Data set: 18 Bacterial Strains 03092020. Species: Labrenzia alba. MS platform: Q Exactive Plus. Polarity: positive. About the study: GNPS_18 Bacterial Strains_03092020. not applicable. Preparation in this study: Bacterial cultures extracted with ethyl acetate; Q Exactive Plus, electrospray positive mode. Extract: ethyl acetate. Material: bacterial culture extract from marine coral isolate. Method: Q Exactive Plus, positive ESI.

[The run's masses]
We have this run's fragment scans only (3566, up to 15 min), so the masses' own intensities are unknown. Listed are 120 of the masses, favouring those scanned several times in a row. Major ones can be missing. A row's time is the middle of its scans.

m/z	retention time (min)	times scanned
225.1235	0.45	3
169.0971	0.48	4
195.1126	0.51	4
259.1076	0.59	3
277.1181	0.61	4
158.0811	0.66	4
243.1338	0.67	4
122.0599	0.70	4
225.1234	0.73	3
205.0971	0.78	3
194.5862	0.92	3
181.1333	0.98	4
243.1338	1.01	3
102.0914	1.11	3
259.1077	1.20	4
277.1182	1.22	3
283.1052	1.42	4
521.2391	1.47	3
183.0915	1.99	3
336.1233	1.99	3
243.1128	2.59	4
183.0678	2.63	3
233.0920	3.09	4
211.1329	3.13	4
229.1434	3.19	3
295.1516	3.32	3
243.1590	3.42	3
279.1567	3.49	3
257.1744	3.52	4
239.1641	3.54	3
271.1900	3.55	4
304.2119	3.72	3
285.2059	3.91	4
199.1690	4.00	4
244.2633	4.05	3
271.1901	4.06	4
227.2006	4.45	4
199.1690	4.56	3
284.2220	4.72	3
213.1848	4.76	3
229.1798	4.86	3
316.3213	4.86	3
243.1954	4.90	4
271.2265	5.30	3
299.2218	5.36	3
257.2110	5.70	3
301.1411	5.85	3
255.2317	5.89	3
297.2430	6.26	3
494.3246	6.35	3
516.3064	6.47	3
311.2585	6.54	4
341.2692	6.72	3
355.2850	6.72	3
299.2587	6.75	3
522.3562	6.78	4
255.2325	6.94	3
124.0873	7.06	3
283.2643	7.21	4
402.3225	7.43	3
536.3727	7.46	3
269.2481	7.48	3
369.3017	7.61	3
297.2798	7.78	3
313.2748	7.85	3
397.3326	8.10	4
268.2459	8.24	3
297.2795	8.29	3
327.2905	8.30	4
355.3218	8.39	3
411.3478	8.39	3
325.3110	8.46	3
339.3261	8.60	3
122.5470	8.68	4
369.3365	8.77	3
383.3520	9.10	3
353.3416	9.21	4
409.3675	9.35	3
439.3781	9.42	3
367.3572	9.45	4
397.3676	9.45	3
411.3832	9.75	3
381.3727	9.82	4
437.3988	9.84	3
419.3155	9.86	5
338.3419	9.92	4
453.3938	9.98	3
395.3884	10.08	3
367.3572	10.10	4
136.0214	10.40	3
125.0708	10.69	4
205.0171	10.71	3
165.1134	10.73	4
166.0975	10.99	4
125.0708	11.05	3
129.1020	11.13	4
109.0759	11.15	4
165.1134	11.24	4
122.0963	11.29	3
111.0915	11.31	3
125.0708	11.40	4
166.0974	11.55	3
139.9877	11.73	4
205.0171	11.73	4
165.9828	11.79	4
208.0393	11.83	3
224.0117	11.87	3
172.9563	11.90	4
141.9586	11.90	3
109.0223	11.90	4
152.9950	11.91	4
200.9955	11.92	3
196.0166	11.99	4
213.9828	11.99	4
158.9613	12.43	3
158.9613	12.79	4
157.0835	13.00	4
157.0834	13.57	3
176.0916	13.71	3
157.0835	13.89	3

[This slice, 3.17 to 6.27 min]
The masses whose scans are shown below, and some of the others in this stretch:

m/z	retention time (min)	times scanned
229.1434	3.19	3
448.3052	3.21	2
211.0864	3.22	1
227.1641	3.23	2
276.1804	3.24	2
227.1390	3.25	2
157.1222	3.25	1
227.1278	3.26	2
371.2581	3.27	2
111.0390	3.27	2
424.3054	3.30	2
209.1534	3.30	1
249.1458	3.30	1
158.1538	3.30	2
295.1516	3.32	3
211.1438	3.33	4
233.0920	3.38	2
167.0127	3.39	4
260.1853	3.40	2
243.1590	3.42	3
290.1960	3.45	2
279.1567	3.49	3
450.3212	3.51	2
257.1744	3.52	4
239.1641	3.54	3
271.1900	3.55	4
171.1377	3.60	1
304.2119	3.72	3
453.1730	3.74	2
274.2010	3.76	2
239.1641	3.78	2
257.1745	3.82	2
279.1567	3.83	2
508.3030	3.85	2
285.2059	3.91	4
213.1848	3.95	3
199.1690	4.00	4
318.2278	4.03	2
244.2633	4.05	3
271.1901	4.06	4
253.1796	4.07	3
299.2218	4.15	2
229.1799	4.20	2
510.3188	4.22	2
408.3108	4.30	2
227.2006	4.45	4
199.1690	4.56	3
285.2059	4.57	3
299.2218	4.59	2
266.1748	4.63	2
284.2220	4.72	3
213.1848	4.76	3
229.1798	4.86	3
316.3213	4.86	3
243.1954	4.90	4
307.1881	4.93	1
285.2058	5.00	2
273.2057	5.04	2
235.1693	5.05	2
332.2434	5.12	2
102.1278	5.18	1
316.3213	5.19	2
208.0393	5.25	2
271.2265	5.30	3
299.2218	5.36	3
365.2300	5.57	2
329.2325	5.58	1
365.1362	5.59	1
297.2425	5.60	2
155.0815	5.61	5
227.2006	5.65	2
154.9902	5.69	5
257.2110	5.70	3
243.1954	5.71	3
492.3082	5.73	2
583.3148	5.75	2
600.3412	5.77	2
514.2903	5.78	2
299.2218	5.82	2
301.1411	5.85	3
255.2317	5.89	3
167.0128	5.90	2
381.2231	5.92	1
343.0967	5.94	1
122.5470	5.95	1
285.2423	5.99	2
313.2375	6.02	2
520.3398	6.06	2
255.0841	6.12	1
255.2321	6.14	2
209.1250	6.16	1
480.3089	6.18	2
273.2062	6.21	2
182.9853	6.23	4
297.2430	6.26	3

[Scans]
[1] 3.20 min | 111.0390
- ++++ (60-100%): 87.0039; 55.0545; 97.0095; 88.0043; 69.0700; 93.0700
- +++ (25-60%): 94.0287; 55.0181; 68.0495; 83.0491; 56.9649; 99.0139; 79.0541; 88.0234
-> Formula: undetermined. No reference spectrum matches.

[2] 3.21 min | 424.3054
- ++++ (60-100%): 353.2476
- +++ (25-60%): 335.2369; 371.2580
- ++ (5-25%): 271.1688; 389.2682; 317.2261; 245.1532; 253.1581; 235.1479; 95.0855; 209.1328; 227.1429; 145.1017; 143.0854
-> [M+NH4]+ of C24H38O5; best candidate, uncertain: 7-Ketodeoxycholic acid, CC(CCC(=O)O)C1CCC2C3C(=O)CC4CC(O)CCC4(C)C3CC(O)C12C. Class: Steroids and steroid derivatives.
Assigned peaks: 389.2682 C24H37O4+ (loss of H2O + NH3) | 371.2580 C24H35O3+ (loss of 2 H2O + NH3) | 353.2476 C24H33O2+ | 335.2369 C24H31O+ | 227.1429 C16H19O+ | 209.1328 C16H17+ | 145.1017 C11H13+ | 143.0854 C11H11+ | 95.0855 C7H11+
Candidates for C24H38O5 [M+NH4]+, with the chance of each: 7-Ketodeoxycholic acid, CC(CCC(=O)O)C1CCC2C3C(=O)CC4CC(O)CCC4(C)C3CC(O)C12C (0.66) | not listed (0.34)

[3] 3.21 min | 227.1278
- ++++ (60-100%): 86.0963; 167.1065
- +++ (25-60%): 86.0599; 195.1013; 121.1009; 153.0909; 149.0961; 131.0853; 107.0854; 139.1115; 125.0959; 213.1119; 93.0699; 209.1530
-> Precursor loses CH4O to 195.1013, C2H4O2 to 167.1065. Fragments with one fitting formula: 149.0961 C10H13O+, 121.1009 C9H13+, 107.0854 C8H11+, 93.0699 C7H9+, 86.0963 C5H12N+. Often a marker: 86.0963 (leucine or isoleucine immonium); isomers are possible. Formula: undetermined. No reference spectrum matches.

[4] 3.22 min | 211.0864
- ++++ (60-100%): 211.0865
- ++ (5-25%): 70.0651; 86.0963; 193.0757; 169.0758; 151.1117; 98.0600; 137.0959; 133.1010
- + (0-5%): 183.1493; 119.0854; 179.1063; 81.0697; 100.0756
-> Ion formula C13H11N2O+; adduct and structure open.

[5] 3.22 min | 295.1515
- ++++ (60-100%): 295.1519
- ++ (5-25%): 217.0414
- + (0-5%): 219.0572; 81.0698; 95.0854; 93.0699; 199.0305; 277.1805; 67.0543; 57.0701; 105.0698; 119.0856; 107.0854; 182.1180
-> Fragments with one fitting formula: 119.0856 C9H11+, 107.0854 C8H11+, 105.0698 C8H9+, 95.0854 C7H11+, 93.0699 C7H9+, 81.0698 C6H9+, 67.0543 C5H7+, 57.0701 C4H9+. Formula: undetermined. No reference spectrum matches.

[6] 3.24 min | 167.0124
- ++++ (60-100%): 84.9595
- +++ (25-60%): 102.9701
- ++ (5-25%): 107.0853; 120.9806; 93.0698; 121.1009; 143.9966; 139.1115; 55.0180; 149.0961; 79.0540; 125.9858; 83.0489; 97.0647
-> Reads as calcium adduct ion (CaC5H7N2O2+).

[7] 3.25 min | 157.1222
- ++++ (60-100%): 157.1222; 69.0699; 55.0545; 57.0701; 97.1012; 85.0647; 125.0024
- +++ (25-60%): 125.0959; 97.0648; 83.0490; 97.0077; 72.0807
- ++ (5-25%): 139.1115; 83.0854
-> Ion C9H17O2+, likely [M+H]+ of C9H16O2; structure open.
Assigned peaks: 157.1222 precursor | 139.1115 C9H15O+ (loss of H2O) | 125.0959 C8H13O+ (loss of CH4O) | 97.1012 C7H13+ (loss of C2H4O2) | 97.0648 C6H9O+ (loss of C3H8O) | 85.0647 C5H9O+ (loss of C4H8O) | 83.0854 C6H11+ (loss of C3H6O2) | 83.0490 C5H7O+ (loss of C4H10O) | 69.0699 C5H9+ (loss of C4H8O2) | 57.0701 C4H9+ | 55.0545 C4H7+

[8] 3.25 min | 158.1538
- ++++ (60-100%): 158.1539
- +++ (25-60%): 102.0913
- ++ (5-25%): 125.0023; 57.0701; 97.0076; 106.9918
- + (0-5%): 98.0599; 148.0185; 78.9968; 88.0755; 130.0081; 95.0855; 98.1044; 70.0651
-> Ion C9H20NO+, likely [M+H]+ of C9H19NO; structure open.
Assigned peaks: 158.1539 precursor | 102.0913 C5H12NO+ (loss of C4H8) | 95.0855 C7H11+ | 88.0755 C4H10NO+ (loss of C5H10) | 57.0701 C4H9+

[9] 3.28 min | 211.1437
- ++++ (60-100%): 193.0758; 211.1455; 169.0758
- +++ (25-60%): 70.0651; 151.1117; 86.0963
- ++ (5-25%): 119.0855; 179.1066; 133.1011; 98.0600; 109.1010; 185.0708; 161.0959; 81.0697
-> Ion formula C11H19N2O2+; adduct and structure open. This scan alone may not settle the call.

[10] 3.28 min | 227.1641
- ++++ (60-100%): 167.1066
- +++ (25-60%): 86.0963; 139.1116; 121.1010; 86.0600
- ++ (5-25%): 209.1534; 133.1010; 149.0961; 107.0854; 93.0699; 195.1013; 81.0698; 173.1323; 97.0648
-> Precursor loses H2O to 209.1534, 3 H2O to 173.1323. Fragments with one fitting formula: 121.1010 C9H13+, 107.0854 C8H11+, 97.0648 C6H9O+, 93.0699 C7H9+, 81.0698 C6H9+. Formula: undetermined. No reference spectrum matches.

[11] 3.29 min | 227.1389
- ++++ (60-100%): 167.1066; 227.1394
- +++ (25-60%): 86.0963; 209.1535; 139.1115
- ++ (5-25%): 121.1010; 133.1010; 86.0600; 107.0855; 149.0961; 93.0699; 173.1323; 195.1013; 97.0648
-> Tentatively cyclo(L-Leu-L-4-Hyp), CC(C)CC1NC(=O)C2CC(O)CN2C1=O or a related isomer (C11H18N2O3, [M+H]+). Class: Carboxylic acids and derivatives.
Assigned peaks: 227.1394 precursor | 167.1066 C10H15O2+ (loss of CH4N2O) | 149.0961 C10H13O+ (loss of CH6N2O2) | 139.1115 C9H15O+ (loss of C2H4N2O2) | 133.1010 C10H13+ (loss of CH6N2O3) | 121.1010 C9H13+ | 107.0855 C8H11+ | 97.0648 C6H9O+ | 93.0699 C7H9+ | 86.0963 C5H12N+ | 86.0600 C4H8NO+

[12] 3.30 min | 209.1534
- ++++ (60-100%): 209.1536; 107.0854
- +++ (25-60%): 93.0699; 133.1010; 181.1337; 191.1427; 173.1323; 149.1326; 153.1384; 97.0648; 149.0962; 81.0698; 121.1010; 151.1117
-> Precursor loses H2O to 191.1427, 2 H2O to 173.1323, C2H4O2 to 149.1326. Fragments with one fitting formula: 153.1384 C9H17N2+, 151.1117 C10H15O+, 149.1326 C11H17+, 149.0962 C10H13O+, 133.1010 C10H13+, 121.1010 C9H13+, 107.0854 C8H11+, 97.0648 C6H9O+, 93.0699 C7H9+, 81.0698 C6H9+. Formula: undetermined. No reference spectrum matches.

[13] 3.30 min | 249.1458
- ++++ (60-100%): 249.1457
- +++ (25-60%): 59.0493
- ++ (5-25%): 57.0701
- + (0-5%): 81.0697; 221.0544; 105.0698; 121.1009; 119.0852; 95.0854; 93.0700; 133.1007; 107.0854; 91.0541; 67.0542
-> Ion C13H22NaO3+, likely [M+Na]+ of C13H22O3; structure open. Another ion of the same compound would help confirm this.
Assigned peaks: 249.1457 precursor | 133.1007 C10H13+ | 121.1009 C9H13+ | 119.0852 C9H11+ | 107.0854 C8H11+ | 105.0698 C8H9+ | 95.0854 C7H11+ | 93.0700 C7H9+ | 91.0541 C7H7+ | 81.0697 C6H9+ | 67.0542 C5H7+ | 59.0493 C3H7O+ | 57.0701 C4H9+

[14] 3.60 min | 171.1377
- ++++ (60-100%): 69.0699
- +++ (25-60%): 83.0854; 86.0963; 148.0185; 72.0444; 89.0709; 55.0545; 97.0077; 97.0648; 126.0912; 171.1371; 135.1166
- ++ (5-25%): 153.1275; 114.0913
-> Precursor loses H2O to 153.1275, 2 H2O to 135.1166. Fragments with one fitting formula: 153.1275 C10H17O+, 126.0912 C7H12NO+, 114.0913 C6H12NO+, 97.0648 C6H9O+, 83.0854 C6H11+, 69.0699 C5H9+, 55.0545 C4H7+. Formula: undetermined. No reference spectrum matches.

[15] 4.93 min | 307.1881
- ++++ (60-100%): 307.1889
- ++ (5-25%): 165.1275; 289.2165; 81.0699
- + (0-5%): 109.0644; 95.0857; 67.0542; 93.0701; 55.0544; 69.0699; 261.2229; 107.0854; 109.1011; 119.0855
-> Ion C16H28NaO4+, likely [M+Na]+ of C16H28O4; structure open. Another ion of the same compound would help confirm this.
Assigned peaks: 307.1889 precursor | 165.1275 C11H17O+ | 119.0855 C9H11+ | 109.1011 C8H13+ | 109.0644 C7H9O+ | 107.0854 C8H11+ | 95.0857 C7H11+ | 93.0701 C7H9+ | 81.0699 C6H9+ | 69.0699 C5H9+ | 67.0542 C5H7+ | 55.0544 C4H7+

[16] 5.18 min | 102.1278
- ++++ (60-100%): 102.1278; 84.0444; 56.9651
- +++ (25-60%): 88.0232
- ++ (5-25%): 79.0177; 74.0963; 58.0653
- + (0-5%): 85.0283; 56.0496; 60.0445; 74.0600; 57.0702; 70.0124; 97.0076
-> Ion formula C6H16N+; adduct and structure open.

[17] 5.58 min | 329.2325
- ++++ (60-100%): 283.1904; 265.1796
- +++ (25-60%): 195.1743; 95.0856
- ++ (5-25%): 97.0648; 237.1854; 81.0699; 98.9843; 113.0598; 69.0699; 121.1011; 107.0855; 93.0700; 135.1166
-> Ion C18H33O5+, likely [M+H]+ of C18H32O5; structure open.
Assigned peaks: 283.1904 C16H27O4+ (loss of C2H6O) | 265.1796 C16H25O3+ | 237.1854 C15H25O2+ (loss of C3H8O3) | 195.1743 C13H23O+ | 135.1166 C10H15+ | 121.1011 C9H13+ | 113.0598 C6H9O2+ | 107.0855 C8H11+ | 97.0648 C6H9O+ | 95.0856 C7H11+ | 93.0700 C7H9+ | 81.0699 C6H9+ | 69.0699 C5H9+

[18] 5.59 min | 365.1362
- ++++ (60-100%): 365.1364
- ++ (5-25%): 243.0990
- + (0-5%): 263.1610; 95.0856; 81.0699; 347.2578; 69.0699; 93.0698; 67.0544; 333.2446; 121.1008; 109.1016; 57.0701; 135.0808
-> Tentative composition C20H22NaO5+.
Assigned peaks: 365.1364 precursor | 243.0990 C13H16NaO3+ | 135.0808 C9H11O+ | 121.1008 C9H13+ | 109.1016 C8H13+ | 95.0856 C7H11+ | 93.0698 C7H9+ | 81.0699 C6H9+ | 69.0699 C5H9+ | 67.0544 C5H7+ | 57.0701 C4H9+

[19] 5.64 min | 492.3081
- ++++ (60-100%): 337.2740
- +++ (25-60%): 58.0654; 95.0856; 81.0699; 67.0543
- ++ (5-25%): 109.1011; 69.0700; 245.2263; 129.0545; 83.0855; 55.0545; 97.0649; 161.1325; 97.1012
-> Ion C24H47NO7P+, likely [M+H]+ of C24H46NO7P; structure open. Class: Glycerophospholipids.
Assigned peaks: 337.2740 C21H37O3+ | 245.2263 C18H29+ | 161.1325 C12H17+ | 129.0545 C6H9O3+ | 109.1011 C8H13+ | 97.1012 C7H13+ | 97.0649 C6H9O+ | 95.0856 C7H11+ | 83.0855 C6H11+ | 81.0699 C6H9+ | 69.0700 C5H9+ | 67.0543 C5H7+ | 58.0654 C3H8N+ | 55.0545 C4H7+
Candidates for C24H46NO7P [M+H]+, with the chance of each: CCCCCC=CCC=CCCCCCCCC(=O)OC(CO)COP(=O)(O)OCCNC (in silico) (0.09) | CCCCCC=CCC=CCCCCCCCC(=O)OCC(O)COP(=O)(O)OCCNC (in silico) (0.06) | not listed (0.85)

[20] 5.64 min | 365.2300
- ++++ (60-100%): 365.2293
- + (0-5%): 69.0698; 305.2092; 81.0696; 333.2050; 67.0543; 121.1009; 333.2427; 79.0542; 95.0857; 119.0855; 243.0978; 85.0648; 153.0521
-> Tentative composition C19H34NaO5+.
Assigned peaks: 365.2293 precursor | 333.2050 C18H30NaO4+ (loss of CH4O) | 305.2092 C17H30NaO3+ (loss of C2H4O2) | 153.0521 C6H10NaO3+ | 121.1009 C9H13+ | 119.0855 C9H11+ | 95.0857 C7H11+ | 85.0648 C5H9O+ | 81.0696 C6H9+ | 79.0542 C6H7+ | 69.0698 C5H9+ | 67.0543 C5H7+

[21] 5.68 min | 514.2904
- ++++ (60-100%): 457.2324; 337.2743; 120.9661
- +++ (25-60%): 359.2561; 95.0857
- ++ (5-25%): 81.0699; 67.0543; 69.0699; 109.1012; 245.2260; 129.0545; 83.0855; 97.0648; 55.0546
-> Comes out with scan 19, and the two masses fit one molecule, C24H46NO7P, as [M+H]+ there and [M+Na]+ here. The ion is then C24H46NNaO7P+.
Assigned peaks: 457.2324 C21H39NaO7P+ (loss of C3H7N) | 359.2561 C21H36NaO3+ | 337.2743 C21H37O3+ | 245.2260 C18H29+ | 129.0545 C6H9O3+ | 109.1012 C8H13+ | 97.0648 C6H9O+ | 95.0857 C7H11+ | 83.0855 C6H11+ | 81.0699 C6H9+ | 69.0699 C5H9+ | 67.0543 C5H7+ | 55.0546 C4H7+
Candidates for C24H46NO7P [M+Na]+, with the chance of each: CCCCCC=CCC=CCCCCCCCC(=O)OCC(O)COP(=O)(O)OCCNC (in silico) (0.14) | not listed (0.86)

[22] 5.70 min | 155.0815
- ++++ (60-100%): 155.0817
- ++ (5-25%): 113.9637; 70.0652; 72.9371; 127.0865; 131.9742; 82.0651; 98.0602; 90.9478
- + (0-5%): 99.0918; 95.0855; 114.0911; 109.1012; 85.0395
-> Ion formula C7H11N2O2+; adduct and structure open.

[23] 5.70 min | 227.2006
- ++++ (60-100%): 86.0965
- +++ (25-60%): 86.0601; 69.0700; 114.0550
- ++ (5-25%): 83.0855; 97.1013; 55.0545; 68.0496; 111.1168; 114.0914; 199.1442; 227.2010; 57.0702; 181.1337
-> Fragments with one fitting formula: 111.1168 C8H15+, 97.1013 C7H13+, 83.0855 C6H11+, 69.0700 C5H9+, 57.0702 C4H9+, 55.0545 C4H7+. Formula: undetermined. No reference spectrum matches.

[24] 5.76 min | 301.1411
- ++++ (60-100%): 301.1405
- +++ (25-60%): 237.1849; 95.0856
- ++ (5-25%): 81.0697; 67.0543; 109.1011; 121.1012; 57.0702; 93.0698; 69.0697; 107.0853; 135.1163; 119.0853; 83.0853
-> Ion C16H22NaO4+, likely [M+Na]+ of C16H22O4; structure open.
Assigned peaks: 301.1405 precursor | 135.1163 C10H15+ | 121.1012 C9H13+ | 119.0853 C9H11+ | 109.1011 C8H13+ | 107.0853 C8H11+ | 95.0856 C7H11+ | 93.0698 C7H9+ | 83.0853 C6H11+ | 81.0697 C6H9+ | 69.0697 C5H9+ | 67.0543 C5H7+ | 57.0702 C4H9+

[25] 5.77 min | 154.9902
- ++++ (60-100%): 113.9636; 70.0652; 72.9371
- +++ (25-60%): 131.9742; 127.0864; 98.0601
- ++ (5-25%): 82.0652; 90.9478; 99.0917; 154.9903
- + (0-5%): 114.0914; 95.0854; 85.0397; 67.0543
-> Reads as iron adduct ion (FeC4H7N2O+).

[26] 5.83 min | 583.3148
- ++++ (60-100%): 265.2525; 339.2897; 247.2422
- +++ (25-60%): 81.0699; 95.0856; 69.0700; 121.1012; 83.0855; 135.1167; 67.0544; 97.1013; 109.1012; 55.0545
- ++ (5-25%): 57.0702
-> A weak lead: SQMG 18:1, C27H50O11S, [M+H]+.
Assigned peaks: 339.2897 C21H39O3+ | 265.2525 C18H33O+ | 247.2422 C18H31+ | 135.1167 C10H15+ | 121.1012 C9H13+ | 109.1012 C8H13+ | 97.1013 C7H13+ | 95.0856 C7H11+ | 83.0855 C6H11+ | 81.0699 C6H9+ | 69.0700 C5H9+ | 67.0544 C5H7+ | 57.0702 C4H9+ | 55.0545 C4H7+

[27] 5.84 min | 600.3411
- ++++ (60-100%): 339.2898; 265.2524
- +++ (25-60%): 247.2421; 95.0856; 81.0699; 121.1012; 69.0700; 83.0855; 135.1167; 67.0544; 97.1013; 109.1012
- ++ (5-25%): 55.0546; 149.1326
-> Comes out with scan 26, and the two masses fit one molecule, C27H50O11S, as [M+H]+ there and [M+NH4]+ here. A weak lead: SQMG 18:1, C27H50O11S, [M+NH4]+.
Assigned peaks: 339.2898 C21H39O3+ | 265.2524 C18H33O+ | 247.2421 C18H31+ | 149.1326 C11H17+ | 135.1167 C10H15+ | 121.1012 C9H13+ | 109.1012 C8H13+ | 97.1013 C7H13+ | 95.0856 C7H11+ | 83.0855 C6H11+ | 81.0699 C6H9+ | 69.0700 C5H9+ | 67.0544 C5H7+ | 55.0546 C4H7+

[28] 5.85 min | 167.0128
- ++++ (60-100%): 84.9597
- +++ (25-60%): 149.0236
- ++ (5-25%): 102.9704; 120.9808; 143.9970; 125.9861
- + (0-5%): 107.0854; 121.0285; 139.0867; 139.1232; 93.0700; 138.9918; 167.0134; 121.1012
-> Reads as inorganic or metal-containing ion. This scan alone may not settle the call.

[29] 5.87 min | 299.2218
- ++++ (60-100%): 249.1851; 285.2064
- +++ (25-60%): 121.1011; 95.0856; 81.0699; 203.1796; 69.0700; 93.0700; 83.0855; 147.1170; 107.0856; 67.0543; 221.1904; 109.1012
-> A weak lead: FA 16:2;O2 methyl ester, C17H30O4, [M+H]+.
Assigned peaks: 285.2064 C16H29O4+ (loss of CH2) | 249.1851 C16H25O2+ | 221.1904 C15H25O+ (loss of C2H6O3) | 203.1796 C15H23+ | 147.1170 C11H15+ | 121.1011 C9H13+ | 109.1012 C8H13+ | 107.0856 C8H11+ | 95.0856 C7H11+ | 93.0700 C7H9+ | 83.0855 C6H11+ | 81.0699 C6H9+ | 69.0700 C5H9+ | 67.0543 C5H7+

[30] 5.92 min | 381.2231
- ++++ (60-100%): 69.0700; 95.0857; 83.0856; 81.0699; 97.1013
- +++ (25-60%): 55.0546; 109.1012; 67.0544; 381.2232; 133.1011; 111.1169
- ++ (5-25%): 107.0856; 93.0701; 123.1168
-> Candidate ion formulas, none certain: C16H33N2O8+, score 0.54; C28H29O+, score 0.38. Assuming C16H33N2O8+: fragments: 133.1011 C10H13+, 123.1168 C9H15+, 111.1169 C8H15+, 109.1012 C8H13+, 107.0856 C8H11+, 97.1013 C7H13+, 95.0857 C7H11+, 93.0701 C7H9+, 83.0856 C6H11+, 81.0699 C6H9+, 69.0700 C5H9+, 67.0544 C5H7+, 55.0546 C4H7+. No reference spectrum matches. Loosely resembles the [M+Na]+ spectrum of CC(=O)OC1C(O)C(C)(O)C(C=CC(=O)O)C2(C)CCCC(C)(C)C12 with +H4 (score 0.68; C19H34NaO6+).

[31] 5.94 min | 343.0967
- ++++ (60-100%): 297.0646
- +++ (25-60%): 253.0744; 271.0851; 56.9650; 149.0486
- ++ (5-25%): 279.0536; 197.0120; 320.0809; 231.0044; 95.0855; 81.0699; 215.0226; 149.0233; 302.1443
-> Fragments with one fitting formula: 95.0855 C7H11+, 81.0699 C6H9+. Formula: undetermined. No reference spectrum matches.

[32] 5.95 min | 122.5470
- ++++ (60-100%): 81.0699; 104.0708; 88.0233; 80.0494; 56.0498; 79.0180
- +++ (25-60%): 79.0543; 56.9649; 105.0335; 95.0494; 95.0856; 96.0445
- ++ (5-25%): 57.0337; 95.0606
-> Formula: undetermined. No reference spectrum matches.

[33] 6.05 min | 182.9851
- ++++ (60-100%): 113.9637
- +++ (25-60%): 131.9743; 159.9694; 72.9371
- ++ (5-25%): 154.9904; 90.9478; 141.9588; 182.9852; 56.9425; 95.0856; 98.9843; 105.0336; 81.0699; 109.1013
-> Reads as inorganic or metal-containing ion. This scan alone may not settle the call.

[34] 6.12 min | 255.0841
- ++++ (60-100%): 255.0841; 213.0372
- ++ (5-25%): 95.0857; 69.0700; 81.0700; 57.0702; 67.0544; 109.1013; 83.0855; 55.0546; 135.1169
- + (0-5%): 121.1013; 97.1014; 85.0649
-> Precursor loses C3H6 to 213.0372. Candidate ion formulas, none certain: C16H15OS+, score 0.58; C10H16NaO6+, score 0.25. Top candidate: [M+H]+ of C16H14OS. Assuming C16H15OS+: fragment formulas: 213.0372 C13H9OS+, 85.0649 C5H9O+, 81.0700 C6H9+, 69.0700 C5H9+, 67.0544 C5H7+, 57.0702 C4H9+, 55.0546 C4H7+. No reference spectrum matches.

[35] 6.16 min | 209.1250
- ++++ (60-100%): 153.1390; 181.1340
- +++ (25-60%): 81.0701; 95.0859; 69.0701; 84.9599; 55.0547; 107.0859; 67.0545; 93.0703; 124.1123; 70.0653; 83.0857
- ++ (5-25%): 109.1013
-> Fragments with one fitting formula: 153.1390 C9H17N2+, 124.1123 C8H14N+, 109.1013 C8H13+, 95.0859 C7H11+, 83.0857 C6H11+, 81.0701 C6H9+, 70.0653 C4H8N+, 69.0701 C5H9+, 67.0545 C5H7+, 55.0547 C4H7+. Often a marker: 70.0653 (proline immonium); isomers are possible. Formula: undetermined. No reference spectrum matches.

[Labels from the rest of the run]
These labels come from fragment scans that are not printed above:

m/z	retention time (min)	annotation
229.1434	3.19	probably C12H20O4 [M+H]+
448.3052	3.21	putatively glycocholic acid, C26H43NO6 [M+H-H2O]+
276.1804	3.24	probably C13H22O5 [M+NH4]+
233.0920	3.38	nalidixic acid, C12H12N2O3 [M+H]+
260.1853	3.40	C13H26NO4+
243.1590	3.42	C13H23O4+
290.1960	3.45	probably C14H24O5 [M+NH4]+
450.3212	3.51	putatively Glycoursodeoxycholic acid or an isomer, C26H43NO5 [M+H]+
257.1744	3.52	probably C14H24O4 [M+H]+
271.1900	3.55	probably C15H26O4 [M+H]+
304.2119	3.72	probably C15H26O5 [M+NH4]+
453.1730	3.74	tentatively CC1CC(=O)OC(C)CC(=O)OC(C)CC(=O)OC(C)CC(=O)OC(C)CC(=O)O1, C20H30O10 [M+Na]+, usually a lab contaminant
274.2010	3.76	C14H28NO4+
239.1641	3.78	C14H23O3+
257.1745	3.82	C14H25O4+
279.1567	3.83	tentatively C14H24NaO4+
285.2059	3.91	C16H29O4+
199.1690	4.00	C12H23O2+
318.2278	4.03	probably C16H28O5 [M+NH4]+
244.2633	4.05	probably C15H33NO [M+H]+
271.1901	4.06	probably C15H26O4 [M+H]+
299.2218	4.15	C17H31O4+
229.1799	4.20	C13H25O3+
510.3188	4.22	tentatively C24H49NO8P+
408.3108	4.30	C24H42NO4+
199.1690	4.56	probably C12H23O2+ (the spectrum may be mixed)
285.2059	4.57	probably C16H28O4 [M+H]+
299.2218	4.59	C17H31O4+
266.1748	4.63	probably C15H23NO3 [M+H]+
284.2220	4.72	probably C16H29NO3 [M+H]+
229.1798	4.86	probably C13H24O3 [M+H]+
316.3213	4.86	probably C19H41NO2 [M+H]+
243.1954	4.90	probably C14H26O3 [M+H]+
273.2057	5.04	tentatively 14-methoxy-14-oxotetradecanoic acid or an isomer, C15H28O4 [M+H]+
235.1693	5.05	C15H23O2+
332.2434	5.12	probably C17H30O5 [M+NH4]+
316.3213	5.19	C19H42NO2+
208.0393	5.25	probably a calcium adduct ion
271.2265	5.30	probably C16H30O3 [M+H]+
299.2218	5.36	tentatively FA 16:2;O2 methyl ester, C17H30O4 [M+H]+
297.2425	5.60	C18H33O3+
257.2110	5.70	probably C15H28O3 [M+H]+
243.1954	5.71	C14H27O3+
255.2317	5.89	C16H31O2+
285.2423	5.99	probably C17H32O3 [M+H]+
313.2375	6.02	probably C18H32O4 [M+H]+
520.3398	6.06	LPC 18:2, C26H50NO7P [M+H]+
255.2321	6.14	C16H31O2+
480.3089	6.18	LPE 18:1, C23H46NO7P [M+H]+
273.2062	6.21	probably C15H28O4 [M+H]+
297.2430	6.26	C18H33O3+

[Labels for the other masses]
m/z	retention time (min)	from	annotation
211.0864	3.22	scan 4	probably C13H11N2O+
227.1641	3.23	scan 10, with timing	probably [M+H]+ of the molecule that gives 249.1458 (C13H22O3)
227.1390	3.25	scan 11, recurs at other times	tentatively cyclo(L-Leu-L-4-Hyp) or an isomer, C11H18N2O3 [M+H]+ (perhaps background, or a peak's tail)
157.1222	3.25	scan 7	probably C9H16O2 [M+H]+
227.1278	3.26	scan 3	unlabelled
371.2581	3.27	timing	probably [M+H-2H2O]+ of the molecule that gives 424.3054 (tentatively 7-Ketodeoxycholic acid)
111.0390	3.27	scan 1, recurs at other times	unlabelled (perhaps background, or a peak's tail)
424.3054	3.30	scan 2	tentatively 7-Ketodeoxycholic acid, C24H38O5 [M+NH4]+
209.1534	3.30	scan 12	unlabelled
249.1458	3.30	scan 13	probably C13H22O3 [M+Na]+
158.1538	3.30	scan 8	probably C9H19NO [M+H]+
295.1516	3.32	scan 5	unlabelled
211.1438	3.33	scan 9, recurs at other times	probably C11H19N2O2+ (perhaps background, or a peak's tail)
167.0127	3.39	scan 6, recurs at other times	probably a calcium adduct ion (perhaps background, or a peak's tail)
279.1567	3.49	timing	probably [M+Na]+ of the molecule that gives 257.1744 (C14H24O4)
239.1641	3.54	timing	probably [M+H-H2O]+ of the molecule that gives 257.1744 (C14H24O4)
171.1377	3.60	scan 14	unlabelled
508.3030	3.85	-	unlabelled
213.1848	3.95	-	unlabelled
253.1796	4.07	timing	probably [M+H-H2O]+ of the molecule that gives 271.1901 (C15H26O4)
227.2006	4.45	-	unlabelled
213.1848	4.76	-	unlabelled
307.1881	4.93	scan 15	probably C16H28O4 [M+Na]+
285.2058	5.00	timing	probably [M+H]+ of the molecule that gives 307.1881 (C16H28O4)
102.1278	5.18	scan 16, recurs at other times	probably C6H16N+ (perhaps background, or a peak's tail)
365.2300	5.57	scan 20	tentatively C19H34NaO5+
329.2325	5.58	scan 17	probably C18H32O5 [M+H]+
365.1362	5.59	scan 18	tentatively C20H22NaO5+
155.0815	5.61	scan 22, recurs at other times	probably C7H11N2O2+ (perhaps background, or a peak's tail)
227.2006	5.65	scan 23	unlabelled
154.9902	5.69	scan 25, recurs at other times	probably an iron adduct ion (perhaps background, or a peak's tail)
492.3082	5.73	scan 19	probably C24H46NO7P [M+H]+
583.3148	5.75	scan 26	tentatively SQMG 18:1, C27H50O11S [M+H]+
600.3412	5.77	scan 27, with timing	probably [M+NH4]+ of the molecule that gives 583.3148 (tentatively SQMG 18:1)
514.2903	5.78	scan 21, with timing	probably [M+Na]+ of the molecule that gives 492.3082 (C24H46NO7P)
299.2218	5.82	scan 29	tentatively FA 16:2;O2 methyl ester, C17H30O4 [M+H]+
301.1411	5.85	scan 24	probably C16H22O4 [M+Na]+
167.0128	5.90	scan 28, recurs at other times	probably an inorganic or metal-containing ion (perhaps background, or a peak's tail)
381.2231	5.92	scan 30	unlabelled
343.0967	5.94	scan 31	unlabelled
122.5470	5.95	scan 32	unlabelled
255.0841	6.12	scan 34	unlabelled
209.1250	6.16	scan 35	unlabelled
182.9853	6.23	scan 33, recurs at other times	probably an inorganic or metal-containing ion (perhaps background, or a peak's tail)

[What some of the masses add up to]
- At 3.30 min, 2 masses probably come from one molecule, tentatively 7-Ketodeoxycholic acid (C24H38O5): 424.3054 [M+NH4]+ and 371.2581 [M+H-2H2O]+.
- At 3.30 min, 2 masses probably come from one molecule, C13H22O3: 249.1458 [M+Na]+ and 227.1641 [M+H]+.
- At 3.52 min, 3 masses probably come from one molecule, C14H24O4: 257.1744 [M+H]+, 279.1567 [M+Na]+ and 239.1641 [M+H-H2O]+.
- At 4.06 min, 2 masses probably come from one molecule, C15H26O4: 271.1901 [M+H]+ and 253.1796 [M+H-H2O]+.
- At 4.93 min, 2 masses probably come from one molecule, C16H28O4: 307.1881 [M+Na]+ and 285.2058 [M+H]+.
- At 5.73 min, 2 masses probably come from one molecule, C24H46NO7P: 492.3082 [M+H]+ and 514.2903 [M+Na]+.
- At 5.75 min, 2 masses probably come from one molecule, tentatively SQMG 18:1 (C27H50O11S): 583.3148 [M+H]+ and 600.3412 [M+NH4]+.